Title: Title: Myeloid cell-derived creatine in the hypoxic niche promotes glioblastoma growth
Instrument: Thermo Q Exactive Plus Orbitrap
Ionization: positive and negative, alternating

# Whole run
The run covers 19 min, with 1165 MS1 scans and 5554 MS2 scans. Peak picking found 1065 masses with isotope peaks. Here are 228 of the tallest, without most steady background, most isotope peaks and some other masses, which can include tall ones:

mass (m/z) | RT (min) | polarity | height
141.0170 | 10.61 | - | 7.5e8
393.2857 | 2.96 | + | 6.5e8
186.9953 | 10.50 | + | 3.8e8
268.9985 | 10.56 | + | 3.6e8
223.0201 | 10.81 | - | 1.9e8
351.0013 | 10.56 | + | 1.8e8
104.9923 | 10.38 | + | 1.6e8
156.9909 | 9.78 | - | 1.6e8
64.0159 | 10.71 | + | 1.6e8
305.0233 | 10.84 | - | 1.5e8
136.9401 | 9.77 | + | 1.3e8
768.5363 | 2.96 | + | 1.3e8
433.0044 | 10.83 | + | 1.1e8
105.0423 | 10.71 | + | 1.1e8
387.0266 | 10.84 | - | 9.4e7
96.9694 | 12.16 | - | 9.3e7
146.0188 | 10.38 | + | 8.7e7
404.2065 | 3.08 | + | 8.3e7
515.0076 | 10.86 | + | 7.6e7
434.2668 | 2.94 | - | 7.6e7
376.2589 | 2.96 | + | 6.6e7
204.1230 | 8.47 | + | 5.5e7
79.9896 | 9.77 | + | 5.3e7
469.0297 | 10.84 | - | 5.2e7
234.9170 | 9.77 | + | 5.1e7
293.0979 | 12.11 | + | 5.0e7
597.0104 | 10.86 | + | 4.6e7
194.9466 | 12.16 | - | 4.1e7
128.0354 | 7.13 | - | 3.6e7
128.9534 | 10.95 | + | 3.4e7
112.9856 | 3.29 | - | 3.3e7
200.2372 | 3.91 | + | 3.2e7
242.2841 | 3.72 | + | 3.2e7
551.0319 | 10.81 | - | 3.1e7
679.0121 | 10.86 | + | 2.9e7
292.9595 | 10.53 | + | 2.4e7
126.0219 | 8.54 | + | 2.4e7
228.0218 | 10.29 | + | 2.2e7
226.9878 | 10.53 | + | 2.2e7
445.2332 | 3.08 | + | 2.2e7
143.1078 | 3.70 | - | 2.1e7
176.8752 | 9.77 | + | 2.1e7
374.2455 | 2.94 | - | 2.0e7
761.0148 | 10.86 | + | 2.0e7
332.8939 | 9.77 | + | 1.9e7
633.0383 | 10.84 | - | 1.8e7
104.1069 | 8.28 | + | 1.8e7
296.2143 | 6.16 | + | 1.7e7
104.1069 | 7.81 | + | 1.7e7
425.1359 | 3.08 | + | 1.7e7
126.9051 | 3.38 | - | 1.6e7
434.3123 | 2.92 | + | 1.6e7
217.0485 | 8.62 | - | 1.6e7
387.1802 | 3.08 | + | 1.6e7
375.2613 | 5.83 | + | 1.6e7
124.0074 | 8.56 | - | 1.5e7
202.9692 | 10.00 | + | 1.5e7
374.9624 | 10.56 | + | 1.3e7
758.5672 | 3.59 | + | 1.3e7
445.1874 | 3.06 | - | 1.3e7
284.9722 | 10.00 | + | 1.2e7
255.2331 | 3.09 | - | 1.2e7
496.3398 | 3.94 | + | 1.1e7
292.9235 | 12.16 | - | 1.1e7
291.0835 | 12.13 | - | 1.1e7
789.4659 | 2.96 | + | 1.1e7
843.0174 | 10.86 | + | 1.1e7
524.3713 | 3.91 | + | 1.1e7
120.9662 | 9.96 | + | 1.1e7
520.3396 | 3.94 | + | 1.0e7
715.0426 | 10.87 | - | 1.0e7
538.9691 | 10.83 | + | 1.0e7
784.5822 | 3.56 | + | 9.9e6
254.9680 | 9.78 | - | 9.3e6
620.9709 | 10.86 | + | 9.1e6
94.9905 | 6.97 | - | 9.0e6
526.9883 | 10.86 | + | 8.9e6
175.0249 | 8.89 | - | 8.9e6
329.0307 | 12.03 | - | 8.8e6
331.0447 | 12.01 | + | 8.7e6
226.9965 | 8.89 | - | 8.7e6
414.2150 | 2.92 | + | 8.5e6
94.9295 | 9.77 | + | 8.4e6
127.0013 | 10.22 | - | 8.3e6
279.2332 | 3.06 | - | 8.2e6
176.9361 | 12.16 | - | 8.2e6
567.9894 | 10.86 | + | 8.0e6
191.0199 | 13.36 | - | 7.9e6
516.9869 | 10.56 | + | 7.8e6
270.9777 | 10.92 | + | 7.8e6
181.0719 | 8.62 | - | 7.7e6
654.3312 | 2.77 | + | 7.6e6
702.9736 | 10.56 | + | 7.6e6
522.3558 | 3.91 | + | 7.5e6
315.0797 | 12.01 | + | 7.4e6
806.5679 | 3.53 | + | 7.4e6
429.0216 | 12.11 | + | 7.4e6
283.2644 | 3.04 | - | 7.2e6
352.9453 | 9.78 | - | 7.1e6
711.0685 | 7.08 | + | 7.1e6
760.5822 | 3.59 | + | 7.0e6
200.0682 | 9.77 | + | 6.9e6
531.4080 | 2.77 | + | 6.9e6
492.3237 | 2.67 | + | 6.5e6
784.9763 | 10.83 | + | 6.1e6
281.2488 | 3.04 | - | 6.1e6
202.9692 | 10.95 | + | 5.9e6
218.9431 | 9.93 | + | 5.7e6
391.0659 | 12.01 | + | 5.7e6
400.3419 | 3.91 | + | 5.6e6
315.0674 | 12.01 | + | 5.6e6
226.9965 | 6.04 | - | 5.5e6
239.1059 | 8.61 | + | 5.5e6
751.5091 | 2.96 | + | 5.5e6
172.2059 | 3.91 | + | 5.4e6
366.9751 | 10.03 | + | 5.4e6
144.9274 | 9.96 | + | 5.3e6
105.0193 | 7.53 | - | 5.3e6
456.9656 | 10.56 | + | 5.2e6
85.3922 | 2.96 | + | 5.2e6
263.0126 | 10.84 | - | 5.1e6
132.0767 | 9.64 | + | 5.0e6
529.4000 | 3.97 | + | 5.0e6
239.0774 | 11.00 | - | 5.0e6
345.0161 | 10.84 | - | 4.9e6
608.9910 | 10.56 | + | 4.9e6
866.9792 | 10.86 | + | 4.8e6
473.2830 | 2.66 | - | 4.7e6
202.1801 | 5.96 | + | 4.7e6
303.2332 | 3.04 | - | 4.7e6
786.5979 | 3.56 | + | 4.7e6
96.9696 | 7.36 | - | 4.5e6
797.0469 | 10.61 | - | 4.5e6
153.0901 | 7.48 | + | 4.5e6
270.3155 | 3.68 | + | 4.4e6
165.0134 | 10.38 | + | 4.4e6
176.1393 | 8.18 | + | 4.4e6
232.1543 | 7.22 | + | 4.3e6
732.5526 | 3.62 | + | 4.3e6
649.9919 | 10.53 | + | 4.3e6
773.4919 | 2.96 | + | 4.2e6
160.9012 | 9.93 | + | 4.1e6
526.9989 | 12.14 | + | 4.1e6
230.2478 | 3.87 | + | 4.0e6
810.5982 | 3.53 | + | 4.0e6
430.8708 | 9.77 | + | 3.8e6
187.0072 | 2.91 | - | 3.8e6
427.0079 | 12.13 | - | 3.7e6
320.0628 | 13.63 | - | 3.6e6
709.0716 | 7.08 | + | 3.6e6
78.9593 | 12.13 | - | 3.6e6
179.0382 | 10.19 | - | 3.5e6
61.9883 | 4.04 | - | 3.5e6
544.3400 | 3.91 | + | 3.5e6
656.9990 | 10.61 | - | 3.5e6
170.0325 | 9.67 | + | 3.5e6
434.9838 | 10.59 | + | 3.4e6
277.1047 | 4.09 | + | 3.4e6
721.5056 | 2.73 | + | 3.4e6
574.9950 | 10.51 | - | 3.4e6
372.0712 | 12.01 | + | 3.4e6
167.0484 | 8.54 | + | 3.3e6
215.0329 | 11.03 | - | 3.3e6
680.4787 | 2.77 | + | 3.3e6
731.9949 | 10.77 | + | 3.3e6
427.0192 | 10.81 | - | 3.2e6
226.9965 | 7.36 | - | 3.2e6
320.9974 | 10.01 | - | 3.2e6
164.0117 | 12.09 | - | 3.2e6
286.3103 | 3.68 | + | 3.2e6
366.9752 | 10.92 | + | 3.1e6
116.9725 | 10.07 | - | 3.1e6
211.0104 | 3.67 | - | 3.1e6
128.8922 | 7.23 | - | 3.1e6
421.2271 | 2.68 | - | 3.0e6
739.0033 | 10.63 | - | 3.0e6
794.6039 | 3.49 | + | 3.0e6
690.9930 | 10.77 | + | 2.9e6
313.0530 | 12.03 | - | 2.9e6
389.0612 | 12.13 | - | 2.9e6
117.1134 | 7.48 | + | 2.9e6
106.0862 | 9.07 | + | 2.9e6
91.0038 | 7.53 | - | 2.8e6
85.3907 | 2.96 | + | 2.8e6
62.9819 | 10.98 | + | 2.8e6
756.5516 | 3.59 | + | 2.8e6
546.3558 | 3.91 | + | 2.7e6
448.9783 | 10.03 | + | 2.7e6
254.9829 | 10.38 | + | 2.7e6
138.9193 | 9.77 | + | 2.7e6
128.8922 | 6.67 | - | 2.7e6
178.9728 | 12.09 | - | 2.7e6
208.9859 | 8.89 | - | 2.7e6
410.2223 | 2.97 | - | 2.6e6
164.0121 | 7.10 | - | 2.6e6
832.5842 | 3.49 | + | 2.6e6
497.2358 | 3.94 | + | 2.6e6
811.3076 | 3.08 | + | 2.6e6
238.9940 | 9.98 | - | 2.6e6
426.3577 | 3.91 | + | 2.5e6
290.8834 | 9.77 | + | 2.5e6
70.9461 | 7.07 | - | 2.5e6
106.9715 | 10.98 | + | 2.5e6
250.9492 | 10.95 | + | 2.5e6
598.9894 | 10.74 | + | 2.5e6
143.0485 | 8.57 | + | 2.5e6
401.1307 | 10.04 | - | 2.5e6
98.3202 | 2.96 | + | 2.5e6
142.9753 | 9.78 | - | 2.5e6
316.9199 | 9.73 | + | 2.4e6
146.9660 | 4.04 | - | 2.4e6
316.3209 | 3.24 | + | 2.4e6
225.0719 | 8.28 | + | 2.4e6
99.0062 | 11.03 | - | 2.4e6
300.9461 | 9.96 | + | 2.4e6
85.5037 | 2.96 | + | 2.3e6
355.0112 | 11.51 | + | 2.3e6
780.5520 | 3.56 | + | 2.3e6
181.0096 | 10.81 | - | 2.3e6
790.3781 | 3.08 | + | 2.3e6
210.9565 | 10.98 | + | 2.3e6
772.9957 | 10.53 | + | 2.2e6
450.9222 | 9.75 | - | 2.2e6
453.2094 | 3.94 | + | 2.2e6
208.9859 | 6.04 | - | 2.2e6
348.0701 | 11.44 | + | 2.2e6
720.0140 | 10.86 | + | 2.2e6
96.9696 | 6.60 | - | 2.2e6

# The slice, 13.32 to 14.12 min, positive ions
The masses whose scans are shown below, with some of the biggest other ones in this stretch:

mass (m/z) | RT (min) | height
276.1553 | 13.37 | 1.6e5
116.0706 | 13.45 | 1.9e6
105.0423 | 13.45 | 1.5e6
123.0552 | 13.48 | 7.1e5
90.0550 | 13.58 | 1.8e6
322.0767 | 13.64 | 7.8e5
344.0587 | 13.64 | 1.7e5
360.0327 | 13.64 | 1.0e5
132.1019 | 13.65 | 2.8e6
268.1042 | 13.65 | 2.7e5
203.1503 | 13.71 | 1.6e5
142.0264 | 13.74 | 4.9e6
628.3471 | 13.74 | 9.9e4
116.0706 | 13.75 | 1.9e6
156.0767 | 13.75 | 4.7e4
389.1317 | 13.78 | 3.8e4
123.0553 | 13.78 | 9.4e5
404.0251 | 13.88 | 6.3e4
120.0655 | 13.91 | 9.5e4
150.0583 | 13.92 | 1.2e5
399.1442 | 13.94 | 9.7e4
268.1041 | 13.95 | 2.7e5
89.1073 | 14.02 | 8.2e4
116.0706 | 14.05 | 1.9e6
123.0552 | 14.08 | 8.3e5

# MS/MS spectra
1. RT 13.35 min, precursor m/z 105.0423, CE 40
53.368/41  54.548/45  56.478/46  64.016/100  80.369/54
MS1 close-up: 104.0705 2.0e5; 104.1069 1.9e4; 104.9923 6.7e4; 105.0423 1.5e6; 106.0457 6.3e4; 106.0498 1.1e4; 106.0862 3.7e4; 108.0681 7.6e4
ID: Ion formula C4H6N2Na+; adduct and structure open. This ion alone may not settle the call. Some main peaks are unassigned, so the spectrum may be mixed.

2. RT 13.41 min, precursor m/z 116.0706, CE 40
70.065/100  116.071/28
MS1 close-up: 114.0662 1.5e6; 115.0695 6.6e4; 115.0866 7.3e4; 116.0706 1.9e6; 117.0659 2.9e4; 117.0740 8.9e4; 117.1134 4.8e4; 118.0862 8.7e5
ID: Best structure, with high confidence: Proline, O=C(O)C1CCCN1 (C5H9NO2, [M+H]+). Estimated probability 0.90. Class: Carboxylic acids and derivatives. A better scan would help confirm this.
Peak formulas, by exact mass: 70.065 C4H8N+ pyrrolinium (proline/pyrrolidine immonium) | 116.071 C5H10NO2+ (precursor)
Chance of each structure for C5H9NO2 [M+H]+: Proline, O=C(O)C1CCCN1 (0.90) | other (0.10)

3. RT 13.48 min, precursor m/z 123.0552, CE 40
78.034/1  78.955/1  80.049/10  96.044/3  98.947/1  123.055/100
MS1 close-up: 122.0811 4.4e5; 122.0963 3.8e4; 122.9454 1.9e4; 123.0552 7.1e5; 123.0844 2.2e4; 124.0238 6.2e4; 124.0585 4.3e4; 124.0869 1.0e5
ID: [M+H]+ of C6H6N2O, probably Nicotinamide, NC(=O)c1cccnc1. Estimated probability 0.88. Class: Pyridines and derivatives.
Peak formulas, by exact mass: 78.034 C5H4N+ (loss of CH3NO) | 80.049 C5H6N+ (loss of HNCO) | 96.044 C5H6NO+ (loss of HCN) | 123.055 C6H7N2O+ (precursor)
Chance of each structure for C6H6N2O [M+H]+: Nicotinamide, NC(=O)c1cccnc1 (0.88) | other (0.12)

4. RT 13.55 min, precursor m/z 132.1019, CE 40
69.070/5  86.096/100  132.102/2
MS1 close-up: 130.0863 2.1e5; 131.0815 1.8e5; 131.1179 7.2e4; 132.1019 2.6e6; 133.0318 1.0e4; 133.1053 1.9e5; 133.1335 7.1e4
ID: Tentatively Isoleucine, CCC(C)C(N)C(=O)O or a related isomer (C6H13NO2, [M+H]+). Estimated probability 0.53. Class: Carboxylic acids and derivatives.
Peak formulas, by exact mass: 69.070 C5H9+ (loss of CH5NO2) | 86.096 C5H12N+ (loss of CH2O2) | 132.102 C6H14NO2+ (precursor)

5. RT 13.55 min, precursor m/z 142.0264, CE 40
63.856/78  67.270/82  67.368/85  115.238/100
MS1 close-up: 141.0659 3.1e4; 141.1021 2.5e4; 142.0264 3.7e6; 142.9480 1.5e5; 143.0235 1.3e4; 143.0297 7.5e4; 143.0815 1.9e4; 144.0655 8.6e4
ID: Ion formula probably C2H9NO4P+. A better scan would help confirm this. Some main peaks are unassigned, so the spectrum may be mixed.

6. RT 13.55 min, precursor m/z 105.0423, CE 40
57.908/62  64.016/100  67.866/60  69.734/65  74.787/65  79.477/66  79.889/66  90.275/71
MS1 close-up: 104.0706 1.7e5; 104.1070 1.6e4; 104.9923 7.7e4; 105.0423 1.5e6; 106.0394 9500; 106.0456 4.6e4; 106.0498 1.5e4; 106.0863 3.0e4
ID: Ion formula probably C4H6N2Na+. Some main peaks are unassigned, so the spectrum may be mixed.

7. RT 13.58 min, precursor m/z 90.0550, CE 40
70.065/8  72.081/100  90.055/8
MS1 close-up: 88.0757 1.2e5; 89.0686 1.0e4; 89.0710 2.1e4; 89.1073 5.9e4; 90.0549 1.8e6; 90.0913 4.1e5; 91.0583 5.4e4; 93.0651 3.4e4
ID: Ion formula C3H8NO2+; adduct and structure open. Some main peaks are unassigned, so the spectrum may be mixed.

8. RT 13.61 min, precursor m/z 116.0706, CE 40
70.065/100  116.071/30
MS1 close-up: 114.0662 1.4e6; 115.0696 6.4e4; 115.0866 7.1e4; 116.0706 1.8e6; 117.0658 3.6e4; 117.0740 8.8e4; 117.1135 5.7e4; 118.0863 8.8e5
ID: Best structure, with high confidence: Proline, O=C(O)C1CCCN1 (C5H9NO2, [M+H]+). Estimated probability 0.90. Class: Carboxylic acids and derivatives. A better scan would help confirm this.
Peak formulas, by exact mass: 70.065 C4H8N+ pyrrolinium (proline/pyrrolidine immonium) | 116.071 C5H10NO2+ (precursor)
Chance of each structure for C5H9NO2 [M+H]+: Proline, O=C(O)C1CCCN1 (0.90) | other (0.10)

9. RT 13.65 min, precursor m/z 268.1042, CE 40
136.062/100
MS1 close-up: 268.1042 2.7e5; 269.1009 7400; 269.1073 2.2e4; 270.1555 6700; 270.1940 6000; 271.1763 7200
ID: Tentatively Adenosine, Nc1ncnc2c1ncn2C1OC(CO)C(O)C1O or a related isomer (C10H13N5O4, [M+H]+). A better scan would help confirm this. Estimated probability 0.65.
Peak formulas, by exact mass: 136.062 C5H6N5+
Chance of each structure for C10H13N5O4 [M+H]+: Adenosine, Nc1ncnc2c1ncn2C1OC(CO)C(O)C1O (0.48) | 2-(hydroxymethyl)-5-(2-imino-1H-purin-9-yl)oxolane-3,4-diol, N=c1nc2c(c[nH]1)ncn2C1OC(CO)C(O)C1O (0.03) | other (0.49)

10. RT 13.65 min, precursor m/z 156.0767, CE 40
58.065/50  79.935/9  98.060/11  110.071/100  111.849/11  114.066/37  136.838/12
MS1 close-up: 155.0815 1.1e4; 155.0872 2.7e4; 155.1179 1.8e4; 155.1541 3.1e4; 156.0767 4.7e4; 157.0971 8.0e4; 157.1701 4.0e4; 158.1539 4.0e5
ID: Ion C6H10N3O2+, likely [M+H]+ of C6H9N3O2; structure open. Estimated probability 0.85.
Peak formulas, by exact mass: 58.065 C3H8N+ (loss of C3H2N2O2) | 98.060 C5H8NO+ (loss of CH2N2O) | 110.071 C5H8N3+ (loss of CH2O2) | 114.066 C4H8N3O+ (loss of C2H2O)
Chance of each structure for C6H9N3O2 [M+H]+: histidine, NC(Cc1c[nH]cn1)C(=O)O (0.28) | other (0.72)

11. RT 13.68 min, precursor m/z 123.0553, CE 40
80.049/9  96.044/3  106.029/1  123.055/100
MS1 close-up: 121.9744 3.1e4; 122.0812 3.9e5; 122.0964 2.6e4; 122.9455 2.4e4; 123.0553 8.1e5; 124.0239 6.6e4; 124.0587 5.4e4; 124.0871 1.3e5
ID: [M+H]+ of C6H6N2O, probably Nicotinamide, NC(=O)c1cccnc1. Estimated probability 0.88. Class: Pyridines and derivatives.
Peak formulas, by exact mass: 80.049 C5H6N+ (loss of HNCO) | 96.044 C5H6NO+ (loss of HCN) | 106.029 C6H4NO+ (loss of NH3) | 123.055 C6H7N2O+ (precursor)
Chance of each structure for C6H6N2O [M+H]+: Nicotinamide, NC(=O)c1cccnc1 (0.88) | other (0.12)

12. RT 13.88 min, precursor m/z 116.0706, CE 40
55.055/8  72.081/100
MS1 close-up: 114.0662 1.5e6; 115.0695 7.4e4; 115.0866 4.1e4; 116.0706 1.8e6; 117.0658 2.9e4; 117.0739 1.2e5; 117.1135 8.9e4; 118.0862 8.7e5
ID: Ion formula C5H10NO2+; adduct and structure open. Estimated probability 1.00.
Peak formulas, by exact mass: 55.055 C4H7+ (loss of CH3NO2) | 72.081 C4H10N+ (loss of CO2)

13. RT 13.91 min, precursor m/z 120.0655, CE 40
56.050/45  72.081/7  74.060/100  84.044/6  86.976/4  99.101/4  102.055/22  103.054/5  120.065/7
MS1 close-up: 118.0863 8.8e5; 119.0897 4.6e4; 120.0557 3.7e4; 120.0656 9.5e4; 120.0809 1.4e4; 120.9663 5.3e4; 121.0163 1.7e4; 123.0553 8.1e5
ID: Ion C4H10NO3+, likely [M+H]+ of C4H9NO3; structure open. Estimated probability 1.00. Class: Carboxylic acids and derivatives.
Peak formulas, by exact mass: 56.050 C3H6N+ (loss of CH2O2 + H2O) | 74.060 C3H8NO+ (loss of CH2O2) | 84.044 C4H6NO+ (loss of 2 H2O) | 102.055 C4H8NO2+ (loss of H2O) | 120.065 C4H10NO3+ (precursor)
Chance of each structure for C4H9NO3 [M+H]+: threonine, CC(O)C(N)C(=O)O (0.16) | other (0.84)

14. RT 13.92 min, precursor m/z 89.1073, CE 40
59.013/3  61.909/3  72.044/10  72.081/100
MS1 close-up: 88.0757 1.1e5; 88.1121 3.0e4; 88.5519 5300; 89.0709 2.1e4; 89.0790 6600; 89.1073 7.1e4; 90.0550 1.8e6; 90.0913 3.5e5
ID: Ion C4H13N2+, likely [M+H]+ of C4H12N2; structure open. Estimated probability 0.98. Class: Organonitrogen compounds.
Peak formulas, by exact mass: 72.081 C4H10N+ (loss of NH3)
Chance of each structure for C4H12N2 [M+H]+: Putrescine, NCCCCN (0.34) | other (0.66)

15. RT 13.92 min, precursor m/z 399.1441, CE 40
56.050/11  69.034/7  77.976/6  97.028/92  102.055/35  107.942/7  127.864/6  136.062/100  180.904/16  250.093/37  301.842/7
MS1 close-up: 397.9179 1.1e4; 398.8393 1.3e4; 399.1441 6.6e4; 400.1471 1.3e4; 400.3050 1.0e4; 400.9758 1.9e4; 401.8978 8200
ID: S-adenosyl-L-methionine, C15H22N6O5S, [M+H]+, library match (level 2). SMILES C[S+](CCC(N)C(=O)[O-])CC1OC(n2cnc3c(N)ncnc32)C(O)C1O. Compound class: Nucleosides, nucleotides, and analogues / 5-deoxyribonucleosides.
Peak formulas, by exact mass: 56.050 C3H6N+ | 97.028 C5H5O2+ | 102.055 C4H8NO2+ | 136.062 C5H6N5+ protonated adenine | 250.093 C10H12N5O3+ (*CC1OC(n2cnc3c(N)ncnc32)C(O)C1O)

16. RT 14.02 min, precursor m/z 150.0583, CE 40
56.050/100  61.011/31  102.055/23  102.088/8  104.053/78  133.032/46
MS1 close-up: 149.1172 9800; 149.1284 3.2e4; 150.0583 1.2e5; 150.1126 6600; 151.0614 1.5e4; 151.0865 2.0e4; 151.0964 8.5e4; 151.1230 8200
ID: Methionine, C5H11NO2S, [M+H]+, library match (level 2). SMILES CSCCC(N)C(=O)O. Compound class: Carboxylic acids and derivatives.
Peak formulas, by exact mass: 56.050 C3H6N+ (loss of C2H6O2S) | 61.011 C2H5S+ (loss of C3H7NO2) | 102.055 C4H8NO2+ (loss of CH4S) | 104.053 C4H10NS+ (loss of CH2O2) | 133.032 C5H9O2S+ (loss of NH3)

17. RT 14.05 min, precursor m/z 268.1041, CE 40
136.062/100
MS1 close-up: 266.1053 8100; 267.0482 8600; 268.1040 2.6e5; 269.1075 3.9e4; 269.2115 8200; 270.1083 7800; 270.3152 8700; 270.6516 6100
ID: Ion formula C10H14N5O4+; adduct and structure open. Estimated probability 0.98.
Peak formulas, by exact mass: 136.062 C5H6N5+
Chance of each structure for C10H13N5O4 [M+H]+: 2-(hydroxymethyl)-5-(2-imino-1H-purin-9-yl)oxolane-3,4-diol, N=c1nc2c(c[nH]1)ncn2C1OC(CO)C(O)C1O (0.17) | Adenosine, Nc1ncnc2c1ncn2C1OC(CO)C(O)C1O (0.09) | Nc1nncc2c1ncn2C1OC(CO)C(O)C1O (0.05) | 2-(6-aminopurin-9-yl)oxane-3,4,5-triol, Nc1ncnc2c1ncn2C1OCC(O)C(O)C1O (0.05) | other (0.64)

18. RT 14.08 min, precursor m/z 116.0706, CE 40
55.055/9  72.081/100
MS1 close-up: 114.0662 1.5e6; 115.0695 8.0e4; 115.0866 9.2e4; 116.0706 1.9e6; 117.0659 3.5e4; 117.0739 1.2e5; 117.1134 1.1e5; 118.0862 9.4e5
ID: Ion formula C5H10NO2+; adduct and structure open. Estimated probability 1.00.
Peak formulas, by exact mass: 55.055 C4H7+ (loss of CH3NO2) | 72.081 C4H10N+ (loss of CO2)

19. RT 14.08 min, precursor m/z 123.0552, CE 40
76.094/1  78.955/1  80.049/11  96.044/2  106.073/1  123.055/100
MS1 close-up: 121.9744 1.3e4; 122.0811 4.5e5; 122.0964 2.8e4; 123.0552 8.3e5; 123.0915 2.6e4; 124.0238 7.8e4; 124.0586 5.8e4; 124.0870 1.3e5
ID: Ion C6H7N2O+, likely [M+H]+ of C6H6N2O; structure open. Estimated probability 0.96.
Peak formulas, by exact mass: 80.049 C5H6N+ (loss of HNCO) | 96.044 C5H6NO+ (loss of HCN) | 123.055 C6H7N2O+ (precursor)
Chance of each structure for C6H6N2O [M+H]+: Nicotinamide, NC(=O)c1cccnc1 (0.48) | Isonicotinamide, NC(=O)c1ccncc1 (0.31) | other (0.21)

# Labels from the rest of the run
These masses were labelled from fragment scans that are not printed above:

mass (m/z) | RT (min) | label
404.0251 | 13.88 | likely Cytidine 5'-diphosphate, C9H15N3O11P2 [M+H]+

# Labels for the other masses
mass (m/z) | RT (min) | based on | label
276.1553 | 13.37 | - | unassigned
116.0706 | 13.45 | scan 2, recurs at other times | likely Proline, C5H9NO2 [M+H]+ (perhaps background, or a peak's tail)
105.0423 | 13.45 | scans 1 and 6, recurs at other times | probably C4H6N2Na+ (the spectrum may be mixed) (perhaps background, or a peak's tail)
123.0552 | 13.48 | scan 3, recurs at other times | likely Nicotinamide, C6H6N2O [M+H]+ (perhaps background, or a peak's tail)
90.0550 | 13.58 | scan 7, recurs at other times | probably C3H8NO2+ (the spectrum may be mixed) (perhaps background, or a peak's tail)
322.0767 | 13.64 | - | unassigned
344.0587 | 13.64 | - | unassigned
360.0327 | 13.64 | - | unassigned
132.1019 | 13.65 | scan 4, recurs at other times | tentatively Isoleucine or an isomer, C6H13NO2 [M+H]+ (perhaps background, or a peak's tail)
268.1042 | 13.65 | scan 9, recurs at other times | tentatively Adenosine or an isomer, C10H13N5O4 [M+H]+ (perhaps background, or a peak's tail)
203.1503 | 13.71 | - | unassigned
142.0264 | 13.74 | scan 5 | tentatively C2H9NO4P+ (the spectrum may be mixed)
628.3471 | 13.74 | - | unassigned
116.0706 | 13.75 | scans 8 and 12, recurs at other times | likely Proline, C5H9NO2 [M+H]+ (perhaps background, or a peak's tail)
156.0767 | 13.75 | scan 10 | probably C6H9N3O2 [M+H]+
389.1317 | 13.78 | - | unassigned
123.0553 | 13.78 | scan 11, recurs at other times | likely Nicotinamide, C6H6N2O [M+H]+ (perhaps background, or a peak's tail)
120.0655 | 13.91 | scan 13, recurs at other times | probably C4H9NO3 [M+H]+ (perhaps background, or a peak's tail)
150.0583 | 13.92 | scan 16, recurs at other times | putatively Methionine, C5H11NO2S [M+H]+ (perhaps background, or a peak's tail)
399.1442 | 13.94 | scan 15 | putatively S-adenosyl-L-methionine, C15H22N6O5S [M+H]+
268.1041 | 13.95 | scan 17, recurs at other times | C10H14N5O4+ (perhaps background, or a peak's tail)
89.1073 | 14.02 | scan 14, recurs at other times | probably C4H12N2 [M+H]+ (perhaps background, or a peak's tail)
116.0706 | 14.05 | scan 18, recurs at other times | C5H10NO2+ (perhaps background, or a peak's tail)
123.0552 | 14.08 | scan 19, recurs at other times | probably C6H6N2O [M+H]+ (perhaps background, or a peak's tail)